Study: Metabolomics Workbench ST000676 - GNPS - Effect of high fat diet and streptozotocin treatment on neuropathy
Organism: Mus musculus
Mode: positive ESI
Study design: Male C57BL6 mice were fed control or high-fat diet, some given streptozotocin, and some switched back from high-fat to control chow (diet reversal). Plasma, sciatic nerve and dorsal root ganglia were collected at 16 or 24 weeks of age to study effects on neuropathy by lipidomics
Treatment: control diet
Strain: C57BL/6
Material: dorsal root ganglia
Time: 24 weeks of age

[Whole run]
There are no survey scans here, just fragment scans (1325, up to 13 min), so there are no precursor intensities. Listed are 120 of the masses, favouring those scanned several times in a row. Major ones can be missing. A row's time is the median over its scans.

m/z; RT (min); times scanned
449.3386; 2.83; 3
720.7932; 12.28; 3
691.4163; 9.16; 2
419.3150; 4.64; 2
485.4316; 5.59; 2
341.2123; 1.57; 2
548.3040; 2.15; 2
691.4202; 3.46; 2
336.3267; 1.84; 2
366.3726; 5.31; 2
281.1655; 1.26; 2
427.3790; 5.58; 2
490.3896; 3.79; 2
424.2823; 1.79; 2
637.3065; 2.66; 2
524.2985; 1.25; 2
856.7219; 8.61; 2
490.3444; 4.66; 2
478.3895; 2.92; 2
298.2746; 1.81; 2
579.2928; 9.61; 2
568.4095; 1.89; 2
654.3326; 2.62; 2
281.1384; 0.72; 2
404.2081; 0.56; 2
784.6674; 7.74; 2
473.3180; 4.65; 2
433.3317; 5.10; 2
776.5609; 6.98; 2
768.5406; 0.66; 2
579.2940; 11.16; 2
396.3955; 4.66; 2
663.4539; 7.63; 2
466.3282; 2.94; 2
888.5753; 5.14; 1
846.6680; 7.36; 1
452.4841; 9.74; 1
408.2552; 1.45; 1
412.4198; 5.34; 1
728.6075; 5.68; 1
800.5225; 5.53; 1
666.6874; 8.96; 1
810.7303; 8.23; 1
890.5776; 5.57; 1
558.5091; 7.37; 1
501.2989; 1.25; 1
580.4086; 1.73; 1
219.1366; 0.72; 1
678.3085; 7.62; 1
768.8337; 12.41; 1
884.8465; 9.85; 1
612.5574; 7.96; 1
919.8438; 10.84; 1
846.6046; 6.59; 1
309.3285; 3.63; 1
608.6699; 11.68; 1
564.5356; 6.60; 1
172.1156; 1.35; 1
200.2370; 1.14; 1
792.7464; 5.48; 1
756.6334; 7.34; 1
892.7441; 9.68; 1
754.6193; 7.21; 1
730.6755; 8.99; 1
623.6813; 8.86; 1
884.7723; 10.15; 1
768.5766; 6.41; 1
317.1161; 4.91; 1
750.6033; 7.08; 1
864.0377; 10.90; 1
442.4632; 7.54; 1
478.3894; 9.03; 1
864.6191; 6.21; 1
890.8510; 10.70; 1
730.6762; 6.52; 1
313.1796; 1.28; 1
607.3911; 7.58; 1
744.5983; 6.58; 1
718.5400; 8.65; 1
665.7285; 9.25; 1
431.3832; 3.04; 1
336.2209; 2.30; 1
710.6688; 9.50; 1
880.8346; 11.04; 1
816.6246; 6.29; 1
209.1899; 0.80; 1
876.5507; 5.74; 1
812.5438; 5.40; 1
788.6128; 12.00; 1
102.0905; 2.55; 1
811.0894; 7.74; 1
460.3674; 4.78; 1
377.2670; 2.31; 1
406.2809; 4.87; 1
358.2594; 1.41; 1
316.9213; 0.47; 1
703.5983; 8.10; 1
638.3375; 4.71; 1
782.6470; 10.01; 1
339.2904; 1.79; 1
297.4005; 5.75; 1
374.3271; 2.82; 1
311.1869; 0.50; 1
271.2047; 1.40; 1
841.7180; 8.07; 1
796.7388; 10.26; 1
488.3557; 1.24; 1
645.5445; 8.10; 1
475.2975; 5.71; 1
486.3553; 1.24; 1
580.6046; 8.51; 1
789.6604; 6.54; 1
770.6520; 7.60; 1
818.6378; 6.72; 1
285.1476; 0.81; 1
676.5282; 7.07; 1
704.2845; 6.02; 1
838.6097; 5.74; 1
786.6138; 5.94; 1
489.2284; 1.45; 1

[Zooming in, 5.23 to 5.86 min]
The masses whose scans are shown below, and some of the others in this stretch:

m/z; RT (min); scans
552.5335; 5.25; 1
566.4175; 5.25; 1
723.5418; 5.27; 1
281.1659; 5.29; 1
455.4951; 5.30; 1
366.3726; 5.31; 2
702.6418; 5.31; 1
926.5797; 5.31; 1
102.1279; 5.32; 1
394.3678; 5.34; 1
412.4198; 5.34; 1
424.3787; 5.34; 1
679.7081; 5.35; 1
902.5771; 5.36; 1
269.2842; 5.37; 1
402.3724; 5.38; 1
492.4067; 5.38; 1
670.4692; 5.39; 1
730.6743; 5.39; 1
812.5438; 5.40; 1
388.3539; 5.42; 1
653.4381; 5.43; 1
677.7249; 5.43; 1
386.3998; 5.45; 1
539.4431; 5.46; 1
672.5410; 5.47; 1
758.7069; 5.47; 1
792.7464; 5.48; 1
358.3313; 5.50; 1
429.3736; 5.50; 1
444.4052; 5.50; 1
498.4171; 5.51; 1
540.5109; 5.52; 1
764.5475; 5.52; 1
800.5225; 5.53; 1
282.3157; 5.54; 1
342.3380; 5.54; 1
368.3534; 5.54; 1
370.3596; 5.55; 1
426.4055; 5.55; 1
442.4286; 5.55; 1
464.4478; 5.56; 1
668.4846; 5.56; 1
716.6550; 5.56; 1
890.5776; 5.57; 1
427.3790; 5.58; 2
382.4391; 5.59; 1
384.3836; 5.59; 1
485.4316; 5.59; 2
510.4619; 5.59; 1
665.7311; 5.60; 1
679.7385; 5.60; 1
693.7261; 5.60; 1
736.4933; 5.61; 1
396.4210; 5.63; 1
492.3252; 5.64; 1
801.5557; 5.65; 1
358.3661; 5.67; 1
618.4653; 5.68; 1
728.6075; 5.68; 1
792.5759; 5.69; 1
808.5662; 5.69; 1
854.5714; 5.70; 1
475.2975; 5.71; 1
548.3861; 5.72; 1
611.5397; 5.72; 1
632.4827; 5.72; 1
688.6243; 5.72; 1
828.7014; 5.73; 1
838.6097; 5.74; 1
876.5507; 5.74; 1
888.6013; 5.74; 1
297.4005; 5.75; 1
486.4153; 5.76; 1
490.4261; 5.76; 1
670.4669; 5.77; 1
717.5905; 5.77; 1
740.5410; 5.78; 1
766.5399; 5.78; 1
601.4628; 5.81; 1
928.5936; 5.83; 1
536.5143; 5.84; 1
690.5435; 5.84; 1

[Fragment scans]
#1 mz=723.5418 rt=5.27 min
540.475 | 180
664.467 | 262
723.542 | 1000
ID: Tentatively the lipid SM 34:2;O2 (C39H77N2O6P, [M+Na]+). Confidence 0.55.
Peak formulas, by exact mass:
723.542: C39H77N2NaO6P+ precursor
664.467: C36H68NNaO6P+

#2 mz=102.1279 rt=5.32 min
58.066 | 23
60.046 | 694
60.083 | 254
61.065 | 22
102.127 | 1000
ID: Tentative composition C6H16N+.

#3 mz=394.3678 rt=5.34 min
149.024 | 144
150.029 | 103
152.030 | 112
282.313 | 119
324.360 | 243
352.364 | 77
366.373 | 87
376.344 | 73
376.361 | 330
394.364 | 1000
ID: Tentative composition C25H48NO2+.

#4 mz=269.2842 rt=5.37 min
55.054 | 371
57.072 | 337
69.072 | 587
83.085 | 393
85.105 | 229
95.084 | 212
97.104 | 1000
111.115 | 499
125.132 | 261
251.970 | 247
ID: Tentative composition C18H37O+. This scan alone may not settle the call.

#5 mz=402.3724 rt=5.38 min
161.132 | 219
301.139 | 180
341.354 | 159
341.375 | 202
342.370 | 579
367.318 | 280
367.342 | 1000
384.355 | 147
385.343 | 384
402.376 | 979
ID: The ion is C27H48NO+.

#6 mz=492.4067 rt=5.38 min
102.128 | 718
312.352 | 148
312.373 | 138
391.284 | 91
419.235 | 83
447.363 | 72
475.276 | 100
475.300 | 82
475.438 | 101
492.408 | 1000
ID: Tentative composition C30H54NO4+. This scan alone may not settle the call. Confidence 0.80.
Peak formulas, by exact mass:
492.408: C30H54NO4+ precursor
391.284: C24H39O4+

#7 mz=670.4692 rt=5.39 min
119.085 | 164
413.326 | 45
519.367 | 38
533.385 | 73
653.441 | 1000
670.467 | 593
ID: C40H64NO7+; most likely C40H60O7 as [M+NH4]+. No structure assigned. Confidence 0.79.
Peak formulas, by exact mass:
670.467: C40H64NO7+ precursor
653.441: C40H61O7+
533.385: C32H53O6+
413.326: C24H45O5+
119.085: C9H11+

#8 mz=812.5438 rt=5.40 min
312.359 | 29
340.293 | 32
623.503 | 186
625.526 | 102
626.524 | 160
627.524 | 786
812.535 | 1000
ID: C44H79NO10P+; most likely C44H78NO10P as [M+H]+. No structure assigned. Confidence 0.93.
Peak formulas, by exact mass:
812.535: C44H79NO10P+ precursor
626.524: C37H73NO4P+

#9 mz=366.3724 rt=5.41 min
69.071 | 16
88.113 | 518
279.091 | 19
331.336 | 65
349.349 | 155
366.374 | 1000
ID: Tentatively N-pentylnonadec-9-enamide, CCCCCCCCCC=CCCCCCCCC(=O)NCCCCC or a related isomer (C24H47NO, [M+H]+). Confidence 0.51.
Structure candidates for C24H47NO [M+H]+, most likely first:
N-pentylnonadec-9-enamide, CCCCCCCCCC=CCCCCCCCC(=O)NCCCCC (0.15)
none of these (0.85)
Peak formulas, by exact mass:
366.374: C24H48NO+ precursor
349.349: C24H45O+
331.336: C24H43+
88.113: C5H14N+

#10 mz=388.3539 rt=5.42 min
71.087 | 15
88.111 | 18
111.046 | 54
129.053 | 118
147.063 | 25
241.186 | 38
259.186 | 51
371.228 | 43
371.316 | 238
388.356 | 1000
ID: Tentative composition C24H47NNaO+. Another ion of the same compound would help confirm this.

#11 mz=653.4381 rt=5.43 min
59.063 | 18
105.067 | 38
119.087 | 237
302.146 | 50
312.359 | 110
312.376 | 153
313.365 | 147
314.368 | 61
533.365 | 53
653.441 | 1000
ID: Comes out with scan 7, and together they fit one molecule, C40H60O7, as [M+NH4]+ there and [M+H]+ here. The ion is then C40H61O7+.

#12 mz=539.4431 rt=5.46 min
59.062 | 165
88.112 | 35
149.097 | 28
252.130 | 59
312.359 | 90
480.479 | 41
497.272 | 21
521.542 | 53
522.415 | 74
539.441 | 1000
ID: The ion is C31H59N2O5+. Another ion of the same compound would help confirm this.

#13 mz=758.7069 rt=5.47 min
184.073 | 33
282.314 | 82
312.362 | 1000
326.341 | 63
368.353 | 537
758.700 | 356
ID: Formula candidates: C49H92NO4+ 0.24.

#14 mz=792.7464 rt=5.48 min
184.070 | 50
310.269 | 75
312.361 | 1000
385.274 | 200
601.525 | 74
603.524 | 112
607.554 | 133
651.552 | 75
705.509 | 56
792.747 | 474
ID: Tentative composition C50H98NO5+. This scan alone may not settle the call. Confidence 0.75.
Peak formulas, by exact mass:
792.747: C50H98NO5+ precursor
312.361: C21H46N+

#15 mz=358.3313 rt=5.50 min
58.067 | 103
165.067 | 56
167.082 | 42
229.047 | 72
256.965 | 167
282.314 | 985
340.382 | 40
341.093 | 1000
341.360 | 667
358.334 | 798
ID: Tentative composition C21H44NO3+.

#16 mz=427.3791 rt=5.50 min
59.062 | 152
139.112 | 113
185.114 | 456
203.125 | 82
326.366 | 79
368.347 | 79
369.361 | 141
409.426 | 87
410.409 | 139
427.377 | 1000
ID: Tentative composition C26H51O4+.

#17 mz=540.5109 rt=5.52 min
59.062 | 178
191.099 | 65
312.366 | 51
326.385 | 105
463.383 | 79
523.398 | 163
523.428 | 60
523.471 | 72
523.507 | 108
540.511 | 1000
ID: Fragments with one fitting formula: 59.062 C2H7N2+.

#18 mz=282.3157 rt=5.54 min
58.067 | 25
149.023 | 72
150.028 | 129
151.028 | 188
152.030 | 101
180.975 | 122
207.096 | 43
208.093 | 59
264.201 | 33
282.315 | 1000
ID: The ion is C19H40N+. May be an in-source fragment.

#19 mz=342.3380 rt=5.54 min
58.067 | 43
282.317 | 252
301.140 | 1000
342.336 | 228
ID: Tentative composition C21H44NO2+.

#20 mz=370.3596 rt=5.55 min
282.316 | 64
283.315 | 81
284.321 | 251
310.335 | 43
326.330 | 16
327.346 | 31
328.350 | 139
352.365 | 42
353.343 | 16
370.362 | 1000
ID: The ion is C23H46NO2+. The selected precursor is its M+2 isotope peak.

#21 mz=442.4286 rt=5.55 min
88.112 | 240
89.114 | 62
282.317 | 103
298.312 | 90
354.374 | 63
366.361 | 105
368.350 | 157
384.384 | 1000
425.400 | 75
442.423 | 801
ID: Tentative composition C27H56NO3+. This scan alone may not settle the call. Confidence 0.88.
Peak formulas, by exact mass:
442.423: C27H56NO3+ precursor
425.400: C27H53O3+
384.384: C24H50NO2+
368.350: C23H46NO2+
354.374: C23H48NO+
298.312: C19H40NO+
282.317: C19H40N+
88.112: C5H14N+

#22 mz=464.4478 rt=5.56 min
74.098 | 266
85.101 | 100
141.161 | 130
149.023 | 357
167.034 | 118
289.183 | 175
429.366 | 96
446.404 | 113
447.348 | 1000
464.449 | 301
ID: Tentative composition C30H58NO2+. Another ion of the same compound would help confirm this.

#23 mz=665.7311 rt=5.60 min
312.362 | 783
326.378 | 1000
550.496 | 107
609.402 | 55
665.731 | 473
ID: Formula candidates: C44H93N2O+ 0.40.

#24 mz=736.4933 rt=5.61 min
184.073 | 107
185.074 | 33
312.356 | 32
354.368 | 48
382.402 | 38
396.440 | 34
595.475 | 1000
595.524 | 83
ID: The ion is C41H71NO8P+. Confidence 0.99.
Peak formulas, by exact mass:
595.475: C39H63O4+
184.073: C5H15NO4P+

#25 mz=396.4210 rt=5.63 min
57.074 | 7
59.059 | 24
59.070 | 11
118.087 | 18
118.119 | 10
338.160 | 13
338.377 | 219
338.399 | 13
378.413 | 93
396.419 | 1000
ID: Fragments with one fitting formula: 118.087 C5H12NO2+, 59.059 C2H7N2+.

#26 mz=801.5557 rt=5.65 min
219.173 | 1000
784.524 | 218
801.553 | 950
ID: Tentatively Irganox 3114, CC(C)(C)c1cc(Cn2c(=O)n(Cc3cc(C(C)(C)C)c(O)c(C(C)(C)C)c3)c(=O)n(Cc3cc(C(C)(C)C)c(O)c(C(C)(C)C)c3)c2=O)cc(C(C)(C)C)c1O (C48H69N3O6, [M+NH4]+). Confidence 0.65.
Structure candidates for C48H69N3O6 [M+NH4]+, most likely first:
Irganox 3114, CC(C)(C)c1cc(Cn2c(=O)n(Cc3cc(C(C)(C)C)c(O)c(C(C)(C)C)c3)c(=O)n(Cc3cc(C(C)(C)C)c(O)c(C(C)(C)C)c3)c2=O)cc(C(C)(C)C)c1O (0.65)
none of these (0.35)
Peak formulas, by exact mass:
801.553: C48H73N4O6+ precursor
784.524: C48H70N3O6+
219.173: C15H23O+

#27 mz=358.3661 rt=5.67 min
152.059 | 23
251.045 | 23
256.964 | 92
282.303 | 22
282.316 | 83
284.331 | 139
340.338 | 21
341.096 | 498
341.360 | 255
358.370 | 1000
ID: Tentative composition C22H48NO2+. This scan alone may not settle the call.

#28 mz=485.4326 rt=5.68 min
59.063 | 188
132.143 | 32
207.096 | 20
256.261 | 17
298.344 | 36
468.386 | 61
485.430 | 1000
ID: Tentative composition C28H57N2O4+. Another ion of the same compound would help confirm this.

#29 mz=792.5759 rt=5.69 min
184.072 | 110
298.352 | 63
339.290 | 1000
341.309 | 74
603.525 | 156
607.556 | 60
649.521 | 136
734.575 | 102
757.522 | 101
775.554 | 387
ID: C42H83NO10P+; most likely C42H79O10P as [M+NH4]+. No structure assigned. Confidence 0.95.
Peak formulas, by exact mass:
775.554: C42H80O10P+
339.290: C21H39O3+
184.072: C5H15NO4P+

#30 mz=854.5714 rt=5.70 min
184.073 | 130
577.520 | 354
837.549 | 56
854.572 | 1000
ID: Tentative composition C43H85NO13P+. Confidence 0.59.
Peak formulas, by exact mass:
854.572: C43H85NO13P+ precursor
837.549: C43H82O13P+
577.520: C37H69O4+
184.073: C5H15NO4P+

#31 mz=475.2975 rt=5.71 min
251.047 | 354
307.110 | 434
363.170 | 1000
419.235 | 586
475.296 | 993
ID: Tentatively bis(2,4-ditert-butylphenyl) hydrogen phosphate, CC(C)(C)c1ccc(OP(=O)(O)Oc2ccc(C(C)(C)C)cc2C(C)(C)C)c(C(C)(C)C)c1 (C28H43O4P, [M+H]+). Confidence 0.59. Class: Organic phosphoric acids and derivatives.
Structure candidates for C28H43O4P [M+H]+, most likely first:
bis(2,4-ditert-butylphenyl) hydrogen phosphate, CC(C)(C)c1ccc(OP(=O)(O)Oc2ccc(C(C)(C)C)cc2C(C)(C)C)c(C(C)(C)C)c1 (0.59)
none of these (0.41)
Peak formulas, by exact mass:
475.296: C28H44O4P+ precursor
419.235: C24H36O4P+
363.170: C20H28O4P+
307.110: C16H20O4P+

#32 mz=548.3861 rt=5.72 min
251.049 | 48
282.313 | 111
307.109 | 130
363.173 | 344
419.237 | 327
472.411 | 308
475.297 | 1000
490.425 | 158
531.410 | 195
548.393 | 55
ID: Formula candidates: C32H55NO4P+ 0.20.

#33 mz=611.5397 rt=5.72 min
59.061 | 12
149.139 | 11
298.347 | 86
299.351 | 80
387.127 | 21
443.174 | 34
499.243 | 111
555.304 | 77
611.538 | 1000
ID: Fragments with one fitting formula: 149.139 C5H17N4O+, 59.061 C2H7N2+.

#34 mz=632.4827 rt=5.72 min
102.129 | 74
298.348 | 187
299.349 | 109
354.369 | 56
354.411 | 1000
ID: Fragments with one fitting formula: 102.129 C6H16N+. Formula candidates: C45H62NO+ 0.49.

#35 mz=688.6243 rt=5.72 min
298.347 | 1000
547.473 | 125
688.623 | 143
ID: Tentative composition C44H82NO4+. Confidence 0.55.
Peak formulas, by exact mass:
688.623: C44H82NO4+ precursor
547.473: C35H63O4+
298.347: C20H44N+

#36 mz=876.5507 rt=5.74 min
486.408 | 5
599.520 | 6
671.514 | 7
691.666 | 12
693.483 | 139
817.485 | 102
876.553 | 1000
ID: Probably PC 42:10, C50H80NO8P, as [M+Na]+. This scan alone may not settle the call. Confidence 0.84.

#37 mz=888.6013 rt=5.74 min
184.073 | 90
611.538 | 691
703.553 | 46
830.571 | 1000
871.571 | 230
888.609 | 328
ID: Probably PI O-38:5, C47H83O12P, as [M+NH4]+. This scan alone may not settle the call. Confidence 0.71.
Peak formulas, by exact mass:
871.571: C47H84O12P+
703.553: C43H75O7+
611.538: C41H71O3+
184.073: C5H15NO4P+

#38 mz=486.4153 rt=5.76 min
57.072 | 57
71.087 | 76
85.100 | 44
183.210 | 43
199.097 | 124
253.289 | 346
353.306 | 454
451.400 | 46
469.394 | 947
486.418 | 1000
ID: C28H56NO5+; most likely C28H52O5 as [M+NH4]+. No structure assigned.

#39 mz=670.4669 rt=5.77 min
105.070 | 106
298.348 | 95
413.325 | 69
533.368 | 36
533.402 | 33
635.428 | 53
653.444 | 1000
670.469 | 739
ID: Tentatively CCCCCCCCCCCCCCCCCC(=O)OCC(O)C1OC(c2ccc(C)cc2)OC2COC(c3ccc(C)cc3)OC21 or a related isomer (C40H60O7, [M+NH4]+). Confidence 0.58.
Peak formulas, by exact mass:
670.469: C40H64NO7+ precursor
653.444: C40H61O7+
635.428: C40H59O6+
413.325: C24H45O5+
298.348: C20H44N+
105.070: C8H9+

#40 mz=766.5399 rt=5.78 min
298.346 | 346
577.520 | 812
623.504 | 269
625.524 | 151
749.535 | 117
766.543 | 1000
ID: C43H77NO8P+; most likely C43H76NO8P as [M+H]+. No structure assigned. Confidence 0.74.
Peak formulas, by exact mass:
766.543: C43H77NO8P+ precursor
625.524: C41H69O4+
577.520: C37H69O4+
298.346: C20H44N+

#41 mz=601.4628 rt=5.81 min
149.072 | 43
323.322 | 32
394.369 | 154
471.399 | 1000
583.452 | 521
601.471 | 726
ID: Losses from the precursor: H2O to 583.452. Formula candidates: C34H66O6P+ 0.34.

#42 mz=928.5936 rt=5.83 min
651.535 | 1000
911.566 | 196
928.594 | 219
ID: Tentatively the lipid PI 40:6 (C49H83O13P, [M+NH4]+). Confidence 0.58.
Peak formulas, by exact mass:
928.594: C49H87NO13P+ precursor
911.566: C49H84O13P+

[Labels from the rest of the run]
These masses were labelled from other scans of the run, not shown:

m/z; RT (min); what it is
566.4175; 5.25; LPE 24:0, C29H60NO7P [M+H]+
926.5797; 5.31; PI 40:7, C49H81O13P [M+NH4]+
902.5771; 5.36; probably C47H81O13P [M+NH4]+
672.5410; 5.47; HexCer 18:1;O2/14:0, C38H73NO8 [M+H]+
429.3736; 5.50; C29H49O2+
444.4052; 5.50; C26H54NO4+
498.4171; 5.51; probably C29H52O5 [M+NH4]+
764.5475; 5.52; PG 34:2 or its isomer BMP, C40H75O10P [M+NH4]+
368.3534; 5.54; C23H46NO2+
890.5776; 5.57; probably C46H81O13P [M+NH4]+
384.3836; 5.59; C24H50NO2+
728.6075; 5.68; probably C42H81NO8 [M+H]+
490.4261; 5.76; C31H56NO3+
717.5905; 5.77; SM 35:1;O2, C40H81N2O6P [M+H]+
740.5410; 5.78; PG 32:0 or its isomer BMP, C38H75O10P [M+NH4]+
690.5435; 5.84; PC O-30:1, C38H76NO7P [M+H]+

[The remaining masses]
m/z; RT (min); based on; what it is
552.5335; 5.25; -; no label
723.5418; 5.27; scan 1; tentatively SM 34:2;O2, C39H77N2O6P [M+Na]+
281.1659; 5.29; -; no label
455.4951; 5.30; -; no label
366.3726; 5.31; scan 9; tentatively N-pentylnonadec-9-enamide or an isomer, C24H47NO [M+H]+
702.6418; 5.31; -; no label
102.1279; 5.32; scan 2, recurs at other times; tentatively C6H16N+ (perhaps background, or a peak's tail)
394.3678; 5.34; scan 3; tentatively C25H48NO2+
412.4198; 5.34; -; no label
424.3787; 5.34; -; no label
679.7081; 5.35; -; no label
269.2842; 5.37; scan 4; tentatively C18H37O+
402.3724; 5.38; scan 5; probably C27H48NO+
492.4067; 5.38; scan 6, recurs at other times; tentatively C30H54NO4+ (perhaps background, or a peak's tail)
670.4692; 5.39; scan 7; probably C40H60O7 [M+NH4]+
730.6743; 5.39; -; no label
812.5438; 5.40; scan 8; probably C44H78NO10P [M+H]+
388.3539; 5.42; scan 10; tentatively C24H47NNaO+
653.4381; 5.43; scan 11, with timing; probably [M+H]+ of the molecule that gives 670.4692 (C40H60O7)
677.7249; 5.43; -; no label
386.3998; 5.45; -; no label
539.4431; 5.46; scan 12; probably C31H59N2O5+
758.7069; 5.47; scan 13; no label
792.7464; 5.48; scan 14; tentatively C50H98NO5+
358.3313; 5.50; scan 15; tentatively C21H44NO3+
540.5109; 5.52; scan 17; no label
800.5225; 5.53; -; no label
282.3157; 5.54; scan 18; probably C19H40N+
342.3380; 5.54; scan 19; tentatively C21H44NO2+
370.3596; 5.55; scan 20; perhaps an isotope peak of C23H46NO2+
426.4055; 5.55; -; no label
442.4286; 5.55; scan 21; tentatively C27H56NO3+
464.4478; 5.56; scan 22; tentatively C30H58NO2+
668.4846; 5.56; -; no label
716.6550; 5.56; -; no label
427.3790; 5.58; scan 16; tentatively C26H51O4+
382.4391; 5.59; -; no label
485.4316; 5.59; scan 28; tentatively C28H57N2O4+
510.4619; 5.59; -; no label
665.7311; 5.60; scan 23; no label
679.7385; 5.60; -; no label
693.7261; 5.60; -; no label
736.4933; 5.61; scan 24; C41H71NO8P+
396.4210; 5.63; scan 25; no label
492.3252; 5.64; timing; probably [M+NH4]+ of the molecule that gives 475.2975 (C28H43O4P), usually a lab contaminant
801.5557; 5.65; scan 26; tentatively Irganox 3114, C48H69N3O6 [M+NH4]+, usually a lab contaminant
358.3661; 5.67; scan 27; tentatively C22H48NO2+
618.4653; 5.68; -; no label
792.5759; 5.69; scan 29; probably C42H79O10P [M+NH4]+
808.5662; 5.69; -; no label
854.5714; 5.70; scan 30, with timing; tentatively C43H85NO13P+, though it may just be [M+H]+ of the molecule that gives 876.5507 (likely PC 42:10)
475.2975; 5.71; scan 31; tentatively bis(2,4-ditert-butylphenyl) hydrogen phosphate, C28H43O4P [M+H]+, usually a lab contaminant
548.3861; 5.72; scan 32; no label
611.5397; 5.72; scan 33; no label
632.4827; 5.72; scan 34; no label
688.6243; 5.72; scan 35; tentatively C44H82NO4+
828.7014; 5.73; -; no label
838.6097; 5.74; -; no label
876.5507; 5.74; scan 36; likely PC 42:10, C50H80NO8P [M+Na]+
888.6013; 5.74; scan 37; likely PI O-38:5, C47H83O12P [M+NH4]+
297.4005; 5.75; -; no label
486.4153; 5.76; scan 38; probably C28H52O5 [M+NH4]+
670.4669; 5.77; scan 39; tentatively CCCCCCCCCCCCCCCCCC(=O)OCC(O)C1OC(c2ccc(C)cc2)OC2COC(c3ccc(C)cc3)OC21 or an isomer, C40H60O7 [M+NH4]+, usually a lab contaminant
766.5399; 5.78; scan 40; probably C43H76NO8P [M+H]+
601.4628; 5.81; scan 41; no label
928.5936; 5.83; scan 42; tentatively PI 40:6, C49H83O13P [M+NH4]+
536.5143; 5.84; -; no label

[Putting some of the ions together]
- At 5.39 min, 2 masses probably come from one molecule, C40H60O7: 670.4692 [M+NH4]+ and 653.4381 [M+H]+.
- At 5.71 min, 2 masses probably come from one molecule, tentatively bis(2,4-ditert-butylphenyl) hydrogen phosphate (C28H43O4P), usually a lab contaminant: 475.2975 [M+H]+ and 492.3252 [M+NH4]+.